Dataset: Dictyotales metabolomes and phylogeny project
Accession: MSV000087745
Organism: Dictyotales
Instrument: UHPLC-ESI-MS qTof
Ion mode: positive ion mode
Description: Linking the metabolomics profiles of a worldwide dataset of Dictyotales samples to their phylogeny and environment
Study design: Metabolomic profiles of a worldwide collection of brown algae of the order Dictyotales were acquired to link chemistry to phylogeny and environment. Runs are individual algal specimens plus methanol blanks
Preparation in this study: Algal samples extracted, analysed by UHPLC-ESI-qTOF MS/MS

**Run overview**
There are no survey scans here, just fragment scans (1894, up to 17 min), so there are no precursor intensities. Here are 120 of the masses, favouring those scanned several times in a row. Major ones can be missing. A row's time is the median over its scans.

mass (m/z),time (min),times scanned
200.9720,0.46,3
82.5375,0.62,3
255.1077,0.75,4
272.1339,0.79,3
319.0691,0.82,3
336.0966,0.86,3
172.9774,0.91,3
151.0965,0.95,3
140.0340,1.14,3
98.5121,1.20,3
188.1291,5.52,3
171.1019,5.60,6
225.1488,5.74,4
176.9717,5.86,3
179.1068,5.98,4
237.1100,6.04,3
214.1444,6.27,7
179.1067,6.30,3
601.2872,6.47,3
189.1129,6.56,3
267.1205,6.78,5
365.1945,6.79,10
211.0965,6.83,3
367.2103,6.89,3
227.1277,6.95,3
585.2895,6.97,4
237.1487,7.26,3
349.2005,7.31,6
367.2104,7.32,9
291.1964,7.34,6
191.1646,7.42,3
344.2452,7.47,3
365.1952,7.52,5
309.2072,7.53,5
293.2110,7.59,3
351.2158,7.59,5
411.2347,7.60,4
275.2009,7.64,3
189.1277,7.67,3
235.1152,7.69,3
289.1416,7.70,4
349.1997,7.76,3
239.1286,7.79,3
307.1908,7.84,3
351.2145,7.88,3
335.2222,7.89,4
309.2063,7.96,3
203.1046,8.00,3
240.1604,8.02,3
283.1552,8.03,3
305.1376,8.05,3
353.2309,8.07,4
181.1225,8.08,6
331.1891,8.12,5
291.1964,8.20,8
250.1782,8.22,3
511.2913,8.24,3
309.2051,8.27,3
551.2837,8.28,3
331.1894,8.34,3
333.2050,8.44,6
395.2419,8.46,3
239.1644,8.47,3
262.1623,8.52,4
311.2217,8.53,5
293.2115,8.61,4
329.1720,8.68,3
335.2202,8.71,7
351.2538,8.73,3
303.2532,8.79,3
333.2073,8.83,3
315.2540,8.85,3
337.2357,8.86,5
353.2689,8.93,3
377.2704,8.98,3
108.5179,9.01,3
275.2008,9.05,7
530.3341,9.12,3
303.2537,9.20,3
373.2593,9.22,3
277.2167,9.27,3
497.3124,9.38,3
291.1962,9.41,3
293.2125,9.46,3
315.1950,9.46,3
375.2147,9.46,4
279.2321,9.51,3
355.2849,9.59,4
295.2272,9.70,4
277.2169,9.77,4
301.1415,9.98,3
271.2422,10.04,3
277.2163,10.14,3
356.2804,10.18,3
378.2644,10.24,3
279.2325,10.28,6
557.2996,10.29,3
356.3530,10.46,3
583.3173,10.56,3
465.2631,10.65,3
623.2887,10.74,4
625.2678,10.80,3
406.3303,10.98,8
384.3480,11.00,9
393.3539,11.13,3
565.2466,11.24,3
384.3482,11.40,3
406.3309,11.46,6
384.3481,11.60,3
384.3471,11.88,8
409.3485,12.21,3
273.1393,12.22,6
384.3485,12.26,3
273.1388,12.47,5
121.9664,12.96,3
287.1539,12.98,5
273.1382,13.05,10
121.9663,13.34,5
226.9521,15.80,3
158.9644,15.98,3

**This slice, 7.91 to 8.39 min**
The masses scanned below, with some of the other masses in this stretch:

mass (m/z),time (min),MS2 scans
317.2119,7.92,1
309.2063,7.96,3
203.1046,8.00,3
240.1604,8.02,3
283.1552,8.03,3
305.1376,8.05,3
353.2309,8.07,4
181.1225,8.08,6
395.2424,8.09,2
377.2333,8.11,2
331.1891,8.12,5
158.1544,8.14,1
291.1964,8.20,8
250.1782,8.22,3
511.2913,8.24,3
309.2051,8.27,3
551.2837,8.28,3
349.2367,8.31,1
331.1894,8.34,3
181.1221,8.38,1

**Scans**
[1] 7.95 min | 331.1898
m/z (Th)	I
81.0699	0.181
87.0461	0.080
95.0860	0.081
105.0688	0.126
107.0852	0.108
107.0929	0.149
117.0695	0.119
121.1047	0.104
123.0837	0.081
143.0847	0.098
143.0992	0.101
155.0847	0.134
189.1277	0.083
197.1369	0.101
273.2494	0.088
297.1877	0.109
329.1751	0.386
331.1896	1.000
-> Ion formula C20H27O4+; adduct and structure open.

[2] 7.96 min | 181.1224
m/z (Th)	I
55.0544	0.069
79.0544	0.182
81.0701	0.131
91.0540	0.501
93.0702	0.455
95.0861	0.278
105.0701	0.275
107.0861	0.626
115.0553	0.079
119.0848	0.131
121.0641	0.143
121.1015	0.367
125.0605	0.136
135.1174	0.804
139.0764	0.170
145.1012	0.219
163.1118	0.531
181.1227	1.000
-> [M+H]+ of C11H16O2; probably Dihydroactinidiolide, CC1(C)CCCC2(C)OC(=O)C=C12 or a near isomer.
Structure candidates for C11H16O2 [M+H]+, most likely first: Dihydroactinidiolide, CC1(C)CCCC2(C)OC(=O)C=C12 40%; something else 60%
Fragment ions: 181.1227 C11H17O2+ (precursor); 163.1118 C11H15O+ (H2O lost); 145.1012 C11H13+ (2 H2O lost); 139.0764 C8H11O2+ (C3H6 lost); 135.1174 C10H15+ (CH2O2 lost); 125.0605 C7H9O2+ (C4H8 lost); 121.1015 C9H13+ (C2H4O2 lost); 121.0641 C8H9O+ (C3H8O lost); 119.0848 C9H11+ (C2H6O2 lost); 115.0553 C9H7+; 107.0861 C8H11+ (C3H6O2 lost); 105.0701 C8H9+ (C3H8O2 lost); 95.0861 C7H11+ (C4H6O2 lost); 93.0702 C7H9+ (C4H8O2 lost); 91.0540 C7H7+ (C4H10O2 lost); 81.0701 C6H9+; 79.0544 C6H7+; 55.0544 C4H7+

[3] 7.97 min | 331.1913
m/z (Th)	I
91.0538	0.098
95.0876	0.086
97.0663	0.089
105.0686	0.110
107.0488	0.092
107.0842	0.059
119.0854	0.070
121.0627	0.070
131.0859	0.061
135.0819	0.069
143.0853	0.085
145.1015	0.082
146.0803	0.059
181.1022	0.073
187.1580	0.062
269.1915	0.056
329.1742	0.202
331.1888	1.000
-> Ion formula C20H27O4+; adduct and structure open.

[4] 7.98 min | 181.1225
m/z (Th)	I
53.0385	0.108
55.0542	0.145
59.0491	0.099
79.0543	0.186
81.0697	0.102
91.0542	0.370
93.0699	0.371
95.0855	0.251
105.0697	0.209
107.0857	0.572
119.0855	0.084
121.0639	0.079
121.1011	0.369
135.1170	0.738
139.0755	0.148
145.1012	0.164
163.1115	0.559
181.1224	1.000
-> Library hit: Dihydroactinidiolide; C11H16O2; [M+H]+; CC1(C)CCCC2(C)OC(=O)C=C12.
Fragment ions: 181.1224 C11H17O2+ (precursor); 163.1115 C11H15O+ (H2O lost); 145.1012 C11H13+ (2 H2O lost); 139.0755 C8H11O2+ (C3H6 lost); 135.1170 C10H15+ (CH2O2 lost); 121.1011 C9H13+ (C2H4O2 lost); 119.0855 C9H11+ (C2H6O2 lost); 107.0857 C8H11+ (C3H6O2 lost); 105.0697 C8H9+ (C3H8O2 lost); 95.0855 C7H11+ (C4H6O2 lost); 93.0699 C7H9+ (C4H8O2 lost); 91.0542 C7H7+ (C4H10O2 lost); 81.0697 C6H9+; 79.0543 C6H7+; 59.0491 C3H7O+; 55.0542 C4H7+; 53.0385 C4H5+

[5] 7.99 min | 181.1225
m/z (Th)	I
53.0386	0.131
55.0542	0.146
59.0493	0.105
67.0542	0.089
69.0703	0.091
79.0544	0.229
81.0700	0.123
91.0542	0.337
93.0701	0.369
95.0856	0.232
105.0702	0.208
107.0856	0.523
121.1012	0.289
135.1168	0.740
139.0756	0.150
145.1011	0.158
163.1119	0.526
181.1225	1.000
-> Dihydroactinidiolide, C11H16O2, [M+H]+, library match (level 2). SMILES CC1(C)CCCC2(C)OC(=O)C=C12.
Fragment ions: 181.1225 C11H17O2+ (precursor); 163.1119 C11H15O+ (H2O lost); 145.1011 C11H13+ (2 H2O lost); 139.0756 C8H11O2+ (C3H6 lost); 135.1168 C10H15+ (CH2O2 lost); 121.1012 C9H13+ (C2H4O2 lost); 107.0856 C8H11+ (C3H6O2 lost); 105.0702 C8H9+ (C3H8O2 lost); 95.0856 C7H11+ (C4H6O2 lost); 93.0701 C7H9+ (C4H8O2 lost); 91.0542 C7H7+ (C4H10O2 lost); 81.0700 C6H9+; 79.0544 C6H7+; 69.0703 C5H9+; 67.0542 C5H7+; 59.0493 C3H7O+; 55.0542 C4H7+; 53.0386 C4H5+

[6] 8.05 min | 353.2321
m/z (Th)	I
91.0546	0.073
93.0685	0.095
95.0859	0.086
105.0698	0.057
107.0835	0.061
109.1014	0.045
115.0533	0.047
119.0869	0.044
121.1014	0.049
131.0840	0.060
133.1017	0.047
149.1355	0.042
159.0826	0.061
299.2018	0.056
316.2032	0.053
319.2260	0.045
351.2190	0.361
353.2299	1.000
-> Mass differences fit 3 H2O to 299.2018. By mass alone: 133.1017 C10H13+, 121.1014 C9H13+, 109.1014 C8H13+, 105.0698 C8H9+, 95.0859 C7H11+, 91.0546 C7H7+. Formula: undetermined. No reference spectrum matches.

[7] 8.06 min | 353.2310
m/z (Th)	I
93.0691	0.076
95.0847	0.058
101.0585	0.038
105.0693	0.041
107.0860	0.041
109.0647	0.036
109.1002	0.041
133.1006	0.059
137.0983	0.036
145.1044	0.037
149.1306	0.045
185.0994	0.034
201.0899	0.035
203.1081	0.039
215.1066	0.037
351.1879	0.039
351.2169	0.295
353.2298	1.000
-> By mass alone: 109.0647 C7H9O+, 107.0860 C8H11+, 105.0693 C8H9+. Formula: undetermined. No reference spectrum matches.

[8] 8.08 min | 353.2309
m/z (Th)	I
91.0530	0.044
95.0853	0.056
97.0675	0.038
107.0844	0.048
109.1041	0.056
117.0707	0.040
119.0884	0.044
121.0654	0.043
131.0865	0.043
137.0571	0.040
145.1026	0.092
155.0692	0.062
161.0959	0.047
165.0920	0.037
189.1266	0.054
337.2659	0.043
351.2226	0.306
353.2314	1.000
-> Ion formula probably C20H33O5+. This scan alone may not settle the call.

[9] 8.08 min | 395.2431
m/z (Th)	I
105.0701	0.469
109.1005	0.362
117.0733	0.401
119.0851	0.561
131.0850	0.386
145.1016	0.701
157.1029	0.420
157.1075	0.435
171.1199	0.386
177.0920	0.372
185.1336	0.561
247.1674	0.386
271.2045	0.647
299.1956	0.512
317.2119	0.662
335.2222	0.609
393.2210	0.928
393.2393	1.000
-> Ion C22H35O6+, likely [M+H]+ of C22H34O6; structure open.

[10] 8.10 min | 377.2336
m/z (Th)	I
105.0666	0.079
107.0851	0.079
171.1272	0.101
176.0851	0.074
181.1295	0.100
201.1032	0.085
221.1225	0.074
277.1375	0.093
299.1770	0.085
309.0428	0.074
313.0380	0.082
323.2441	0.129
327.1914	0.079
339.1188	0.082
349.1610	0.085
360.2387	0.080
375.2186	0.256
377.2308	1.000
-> Ion formula C22H33O5+; adduct and structure open. This scan alone may not settle the call.

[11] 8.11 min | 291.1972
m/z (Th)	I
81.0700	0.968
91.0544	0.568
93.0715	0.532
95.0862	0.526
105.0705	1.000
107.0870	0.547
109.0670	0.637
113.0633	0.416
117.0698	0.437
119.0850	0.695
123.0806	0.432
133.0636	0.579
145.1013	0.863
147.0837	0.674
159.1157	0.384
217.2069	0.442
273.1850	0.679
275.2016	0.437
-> Ion formula C18H27O3+; adduct and structure open.

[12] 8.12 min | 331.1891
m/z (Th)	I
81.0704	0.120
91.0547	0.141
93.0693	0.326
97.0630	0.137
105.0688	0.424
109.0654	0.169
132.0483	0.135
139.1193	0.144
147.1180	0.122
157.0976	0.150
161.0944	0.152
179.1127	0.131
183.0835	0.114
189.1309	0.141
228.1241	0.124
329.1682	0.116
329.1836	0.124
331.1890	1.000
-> Ion formula probably C20H27O4+. This scan alone may not settle the call.

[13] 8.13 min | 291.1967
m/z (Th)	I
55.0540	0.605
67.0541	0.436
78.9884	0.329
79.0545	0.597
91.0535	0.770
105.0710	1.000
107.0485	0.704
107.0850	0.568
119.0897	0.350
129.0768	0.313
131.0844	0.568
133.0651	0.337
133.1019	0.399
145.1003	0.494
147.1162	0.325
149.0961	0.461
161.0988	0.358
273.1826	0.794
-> Ion formula C18H27O3+; adduct and structure open. This scan alone may not settle the call.

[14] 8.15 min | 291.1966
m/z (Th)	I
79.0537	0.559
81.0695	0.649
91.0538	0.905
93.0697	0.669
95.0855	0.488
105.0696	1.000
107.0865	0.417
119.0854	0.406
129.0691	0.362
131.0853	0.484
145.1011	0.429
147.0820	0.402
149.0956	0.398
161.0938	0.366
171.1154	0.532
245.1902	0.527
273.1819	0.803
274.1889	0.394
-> Ion formula C18H27O3+; adduct and structure open.
Fragment ions: 245.1902 C17H25O+ (CH2O2 lost); 149.0956 C10H13O+; 145.1011 C11H13+; 131.0853 C10H11+; 129.0691 C10H9+; 119.0854 C9H11+; 107.0865 C8H11+; 105.0696 C8H9+; 95.0855 C7H11+; 93.0697 C7H9+; 91.0538 C7H7+; 81.0695 C6H9+; 79.0537 C6H7+

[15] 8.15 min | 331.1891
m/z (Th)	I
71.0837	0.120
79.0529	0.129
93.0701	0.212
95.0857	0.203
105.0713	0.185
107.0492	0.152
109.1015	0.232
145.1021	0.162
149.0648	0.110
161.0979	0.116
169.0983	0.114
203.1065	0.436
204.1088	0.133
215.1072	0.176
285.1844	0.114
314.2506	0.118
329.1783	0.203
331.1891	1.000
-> Ion formula probably C20H27O4+. This scan alone may not settle the call.

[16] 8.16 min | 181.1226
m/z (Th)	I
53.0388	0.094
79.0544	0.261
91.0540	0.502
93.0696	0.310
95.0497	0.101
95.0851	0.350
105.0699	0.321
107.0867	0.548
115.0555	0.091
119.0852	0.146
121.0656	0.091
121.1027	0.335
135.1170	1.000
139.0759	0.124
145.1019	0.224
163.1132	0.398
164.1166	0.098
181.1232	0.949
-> Likely Dihydroactinidiolide, CC1(C)CCCC2(C)OC(=O)C=C12 (C11H16O2, [M+H]+).
Structure candidates for C11H16O2 [M+H]+, most likely first: Dihydroactinidiolide, CC1(C)CCCC2(C)OC(=O)C=C12 80%; something else 20%
Fragment ions: 181.1232 C11H17O2+ (precursor); 145.1019 C11H13+ (2 H2O lost); 139.0759 C8H11O2+ (C3H6 lost); 135.1170 C10H15+ (CH2O2 lost); 121.0656 C8H9O+ (C3H8O lost); 119.0852 C9H11+ (C2H6O2 lost); 105.0699 C8H9+ (C3H8O2 lost); 95.0851 C7H11+ (C4H6O2 lost); 95.0497 C6H7O+ (C5H10O lost); 93.0696 C7H9+ (C4H8O2 lost); 91.0540 C7H7+ (C4H10O2 lost); 79.0544 C6H7+; 53.0388 C4H5+

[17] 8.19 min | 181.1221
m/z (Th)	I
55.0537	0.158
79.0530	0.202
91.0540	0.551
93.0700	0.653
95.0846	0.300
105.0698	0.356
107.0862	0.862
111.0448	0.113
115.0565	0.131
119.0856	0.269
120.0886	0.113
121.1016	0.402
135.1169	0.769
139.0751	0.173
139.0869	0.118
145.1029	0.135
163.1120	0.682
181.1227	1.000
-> Likely Dihydroactinidiolide, CC1(C)CCCC2(C)OC(=O)C=C12 (C11H16O2, [M+H]+).
Structure candidates for C11H16O2 [M+H]+, most likely first: Dihydroactinidiolide, CC1(C)CCCC2(C)OC(=O)C=C12 79%; something else 21%
Fragment ions: 181.1227 C11H17O2+ (precursor); 163.1120 C11H15O+ (H2O lost); 139.0751 C8H11O2+ (C3H6 lost); 135.1169 C10H15+ (CH2O2 lost); 121.1016 C9H13+ (C2H4O2 lost); 119.0856 C9H11+ (C2H6O2 lost); 111.0448 C6H7O2+ (C5H10 lost); 107.0862 C8H11+ (C3H6O2 lost); 105.0698 C8H9+ (C3H8O2 lost); 93.0700 C7H9+ (C4H8O2 lost); 91.0540 C7H7+ (C4H10O2 lost); 55.0537 C4H7+

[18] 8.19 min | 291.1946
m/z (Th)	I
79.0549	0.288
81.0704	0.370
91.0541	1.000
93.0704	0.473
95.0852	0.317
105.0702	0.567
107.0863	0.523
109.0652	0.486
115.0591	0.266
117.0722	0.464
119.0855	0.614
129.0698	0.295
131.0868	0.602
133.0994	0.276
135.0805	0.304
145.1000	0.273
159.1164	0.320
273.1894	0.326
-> Ion formula C18H27O3+; adduct and structure open.
Structure candidates for C18H26O3 [M+H]+, most likely first: CCC=CC=C1C(=O)C=CC1CCCCCCCC(=O)O 22%; something else 78%
Fragment ions: 159.1164 C12H15+; 135.0805 C9H11O+; 129.0698 C10H9+; 119.0855 C9H11+; 109.0652 C7H9O+; 107.0863 C8H11+; 105.0702 C8H9+; 95.0852 C7H11+; 93.0704 C7H9+; 91.0541 C7H7+; 81.0704 C6H9+; 79.0549 C6H7+

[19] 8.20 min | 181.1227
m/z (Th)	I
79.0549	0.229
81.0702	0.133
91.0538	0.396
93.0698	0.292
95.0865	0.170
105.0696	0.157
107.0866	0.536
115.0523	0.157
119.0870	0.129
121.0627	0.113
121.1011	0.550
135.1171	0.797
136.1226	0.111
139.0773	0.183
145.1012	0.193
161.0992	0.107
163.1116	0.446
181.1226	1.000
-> Likely Dihydroactinidiolide, CC1(C)CCCC2(C)OC(=O)C=C12 (C11H16O2, [M+H]+). Class: Benzofurans.
Structure candidates for C11H16O2 [M+H]+, most likely first: Dihydroactinidiolide, CC1(C)CCCC2(C)OC(=O)C=C12 79%; something else 21%
Fragment ions: 181.1226 C11H17O2+ (precursor); 163.1116 C11H15O+ (H2O lost); 145.1012 C11H13+ (2 H2O lost); 135.1171 C10H15+ (CH2O2 lost); 121.1011 C9H13+ (C2H4O2 lost); 107.0866 C8H11+ (C3H6O2 lost); 105.0696 C8H9+ (C3H8O2 lost); 95.0865 C7H11+ (C4H6O2 lost); 93.0698 C7H9+ (C4H8O2 lost); 91.0538 C7H7+ (C4H10O2 lost); 81.0702 C6H9+; 79.0549 C6H7+

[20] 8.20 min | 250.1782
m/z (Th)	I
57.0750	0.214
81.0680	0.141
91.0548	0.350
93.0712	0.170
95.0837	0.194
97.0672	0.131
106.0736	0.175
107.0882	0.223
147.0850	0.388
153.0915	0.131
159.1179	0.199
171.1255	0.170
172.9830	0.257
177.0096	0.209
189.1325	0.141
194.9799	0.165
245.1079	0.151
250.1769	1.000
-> Ion formula C13H25NNaO2+; adduct and structure open. This ion alone may not settle the call.

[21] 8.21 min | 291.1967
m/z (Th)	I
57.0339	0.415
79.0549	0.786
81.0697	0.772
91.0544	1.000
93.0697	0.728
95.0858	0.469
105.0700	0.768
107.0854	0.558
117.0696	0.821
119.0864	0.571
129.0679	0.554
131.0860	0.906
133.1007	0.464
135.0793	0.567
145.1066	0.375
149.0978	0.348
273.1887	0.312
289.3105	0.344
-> Ion formula probably C18H27O3+. This scan alone may not settle the call.
Fragment ions: 133.1007 C10H13+; 131.0860 C10H11+; 119.0864 C9H11+; 117.0696 C9H9+; 107.0854 C8H11+; 105.0700 C8H9+; 95.0858 C7H11+; 93.0697 C7H9+; 91.0544 C7H7+; 81.0697 C6H9+; 79.0549 C6H7+; 57.0339 C3H5O+

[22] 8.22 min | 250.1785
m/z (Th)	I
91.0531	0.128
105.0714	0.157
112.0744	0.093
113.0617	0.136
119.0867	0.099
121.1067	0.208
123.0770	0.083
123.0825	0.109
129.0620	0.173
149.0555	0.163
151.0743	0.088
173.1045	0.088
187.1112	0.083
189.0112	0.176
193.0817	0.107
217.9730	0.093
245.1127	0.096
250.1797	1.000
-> Formula: undetermined. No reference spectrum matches.

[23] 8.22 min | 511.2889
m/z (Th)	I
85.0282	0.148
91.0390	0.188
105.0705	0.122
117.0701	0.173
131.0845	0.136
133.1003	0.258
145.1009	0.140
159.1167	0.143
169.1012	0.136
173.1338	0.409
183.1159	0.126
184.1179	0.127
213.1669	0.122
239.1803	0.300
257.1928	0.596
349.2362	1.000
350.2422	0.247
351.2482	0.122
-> Mass differences fit C6H10O5 to 349.2362. By mass alone: 169.1012 C13H13+, 159.1167 C12H15+, 145.1009 C11H13+, 117.0701 C9H9+, 105.0705 C8H9+, 91.0390 C3H7O3+, 85.0282 C4H5O2+. Formula: undetermined. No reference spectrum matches.

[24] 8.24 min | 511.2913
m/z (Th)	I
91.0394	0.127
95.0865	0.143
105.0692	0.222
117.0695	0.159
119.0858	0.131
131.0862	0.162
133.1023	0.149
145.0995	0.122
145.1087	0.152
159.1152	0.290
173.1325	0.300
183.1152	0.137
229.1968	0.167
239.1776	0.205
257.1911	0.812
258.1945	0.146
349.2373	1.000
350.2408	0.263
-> By mass alone: 173.1325 C13H17+, 145.1087 C5H13N4O+, 131.0862 C10H11+, 119.0858 C9H11+, 117.0695 C9H9+, 91.0394 C3H7O3+. Formula: undetermined. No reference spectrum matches.

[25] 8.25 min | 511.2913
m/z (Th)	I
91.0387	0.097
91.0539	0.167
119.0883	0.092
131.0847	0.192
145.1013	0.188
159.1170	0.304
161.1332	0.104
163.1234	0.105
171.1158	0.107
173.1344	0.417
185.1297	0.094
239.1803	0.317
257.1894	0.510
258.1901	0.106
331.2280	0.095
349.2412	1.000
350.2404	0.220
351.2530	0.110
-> By mass alone: 163.1234 C10H15N2+, 161.1332 C12H17+, 159.1170 C12H15+, 145.1013 C11H13+, 91.0539 C7H7+, 91.0387 C3H7O3+. Formula: undetermined. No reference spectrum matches.

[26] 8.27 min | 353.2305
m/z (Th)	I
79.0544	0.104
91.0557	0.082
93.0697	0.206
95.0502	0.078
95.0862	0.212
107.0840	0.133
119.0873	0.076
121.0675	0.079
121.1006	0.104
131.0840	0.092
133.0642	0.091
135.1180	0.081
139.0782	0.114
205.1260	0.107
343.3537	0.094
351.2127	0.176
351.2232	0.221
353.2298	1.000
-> By mass alone: 95.0862 C7H11+, 93.0697 C7H9+, 79.0544 C6H7+. Formula: undetermined. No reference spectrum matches.

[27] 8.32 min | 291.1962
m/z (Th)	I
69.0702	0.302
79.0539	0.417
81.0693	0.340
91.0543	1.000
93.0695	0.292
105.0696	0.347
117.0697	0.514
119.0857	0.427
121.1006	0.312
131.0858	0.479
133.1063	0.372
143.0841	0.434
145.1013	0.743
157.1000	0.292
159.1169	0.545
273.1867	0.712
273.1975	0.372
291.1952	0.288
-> Ion formula C18H27O3+; adduct and structure open.
Fragment ions: 291.1952 C18H27O3+ (precursor); 159.1169 C12H15+; 145.1013 C11H13+; 131.0858 C10H11+; 121.1006 C9H13+; 119.0857 C9H11+; 117.0697 C9H9+; 105.0696 C8H9+; 93.0695 C7H9+; 91.0543 C7H7+; 81.0693 C6H9+; 79.0539 C6H7+; 69.0702 C5H9+

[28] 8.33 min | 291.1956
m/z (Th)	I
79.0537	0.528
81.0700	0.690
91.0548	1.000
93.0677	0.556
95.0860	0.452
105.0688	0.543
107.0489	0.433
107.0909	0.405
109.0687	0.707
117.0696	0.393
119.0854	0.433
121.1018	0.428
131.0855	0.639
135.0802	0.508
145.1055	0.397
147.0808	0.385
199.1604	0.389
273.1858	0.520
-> Ion formula C18H27O3+; adduct and structure open.
Fragment ions: 273.1858 C18H25O2+ (H2O lost); 147.0808 C10H11O+; 135.0802 C9H11O+; 131.0855 C10H11+; 121.1018 C9H13+; 119.0854 C9H11+; 117.0696 C9H9+; 107.0489 C7H7O+; 95.0860 C7H11+; 91.0548 C7H7+; 81.0700 C6H9+; 79.0537 C6H7+

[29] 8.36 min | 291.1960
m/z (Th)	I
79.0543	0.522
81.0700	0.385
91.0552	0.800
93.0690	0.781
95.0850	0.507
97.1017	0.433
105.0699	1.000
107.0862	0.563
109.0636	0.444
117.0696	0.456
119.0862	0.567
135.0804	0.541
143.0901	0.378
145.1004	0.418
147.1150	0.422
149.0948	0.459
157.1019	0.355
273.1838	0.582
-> Ion formula C18H27O3+; adduct and structure open.
Fragment ions: 157.1019 C12H13+; 145.1004 C11H13+; 135.0804 C9H11O+; 119.0862 C9H11+; 117.0696 C9H9+; 107.0862 C8H11+; 105.0699 C8H9+; 97.1017 C7H13+; 95.0850 C7H11+; 93.0690 C7H9+; 91.0552 C7H7+; 81.0700 C6H9+; 79.0543 C6H7+

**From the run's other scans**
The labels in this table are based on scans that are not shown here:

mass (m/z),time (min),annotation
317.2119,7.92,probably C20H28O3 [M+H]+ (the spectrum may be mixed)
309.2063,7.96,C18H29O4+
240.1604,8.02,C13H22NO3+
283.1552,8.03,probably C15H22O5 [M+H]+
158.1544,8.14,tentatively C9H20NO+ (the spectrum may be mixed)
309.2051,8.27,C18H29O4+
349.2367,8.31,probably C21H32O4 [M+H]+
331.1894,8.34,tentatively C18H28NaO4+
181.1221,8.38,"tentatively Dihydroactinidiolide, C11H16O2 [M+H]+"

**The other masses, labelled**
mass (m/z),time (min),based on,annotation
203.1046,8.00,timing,probably [M+Na]+ of the molecule that gives 181.1225 (likely Dihydroactinidiolide or an isomer)
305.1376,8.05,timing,probably [M+Na]+ of the molecule that gives 283.1552 (C15H22O5)
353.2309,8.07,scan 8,tentatively C20H33O5+
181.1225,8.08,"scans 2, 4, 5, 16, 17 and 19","likely Dihydroactinidiolide or an isomer, C11H16O2 [M+H]+"
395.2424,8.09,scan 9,probably C22H34O6 [M+H]+
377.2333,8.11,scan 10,probably C22H33O5+
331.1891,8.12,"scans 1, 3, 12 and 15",probably C20H27O4+
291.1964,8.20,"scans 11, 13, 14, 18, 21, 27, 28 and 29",probably C18H27O3+
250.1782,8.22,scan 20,probably C13H25NNaO2+
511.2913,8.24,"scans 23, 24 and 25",unlabelled
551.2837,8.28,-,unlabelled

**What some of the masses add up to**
- At 8.03 min, 2 masses probably come from one molecule, C15H22O5: 283.1552 [M+H]+ and 305.1376 [M+Na]+.
- At 8.08 min, 2 masses probably come from one molecule, likely Dihydroactinidiolide or an isomer (C11H16O2): 181.1225 [M+H]+ and 203.1046 [M+Na]+.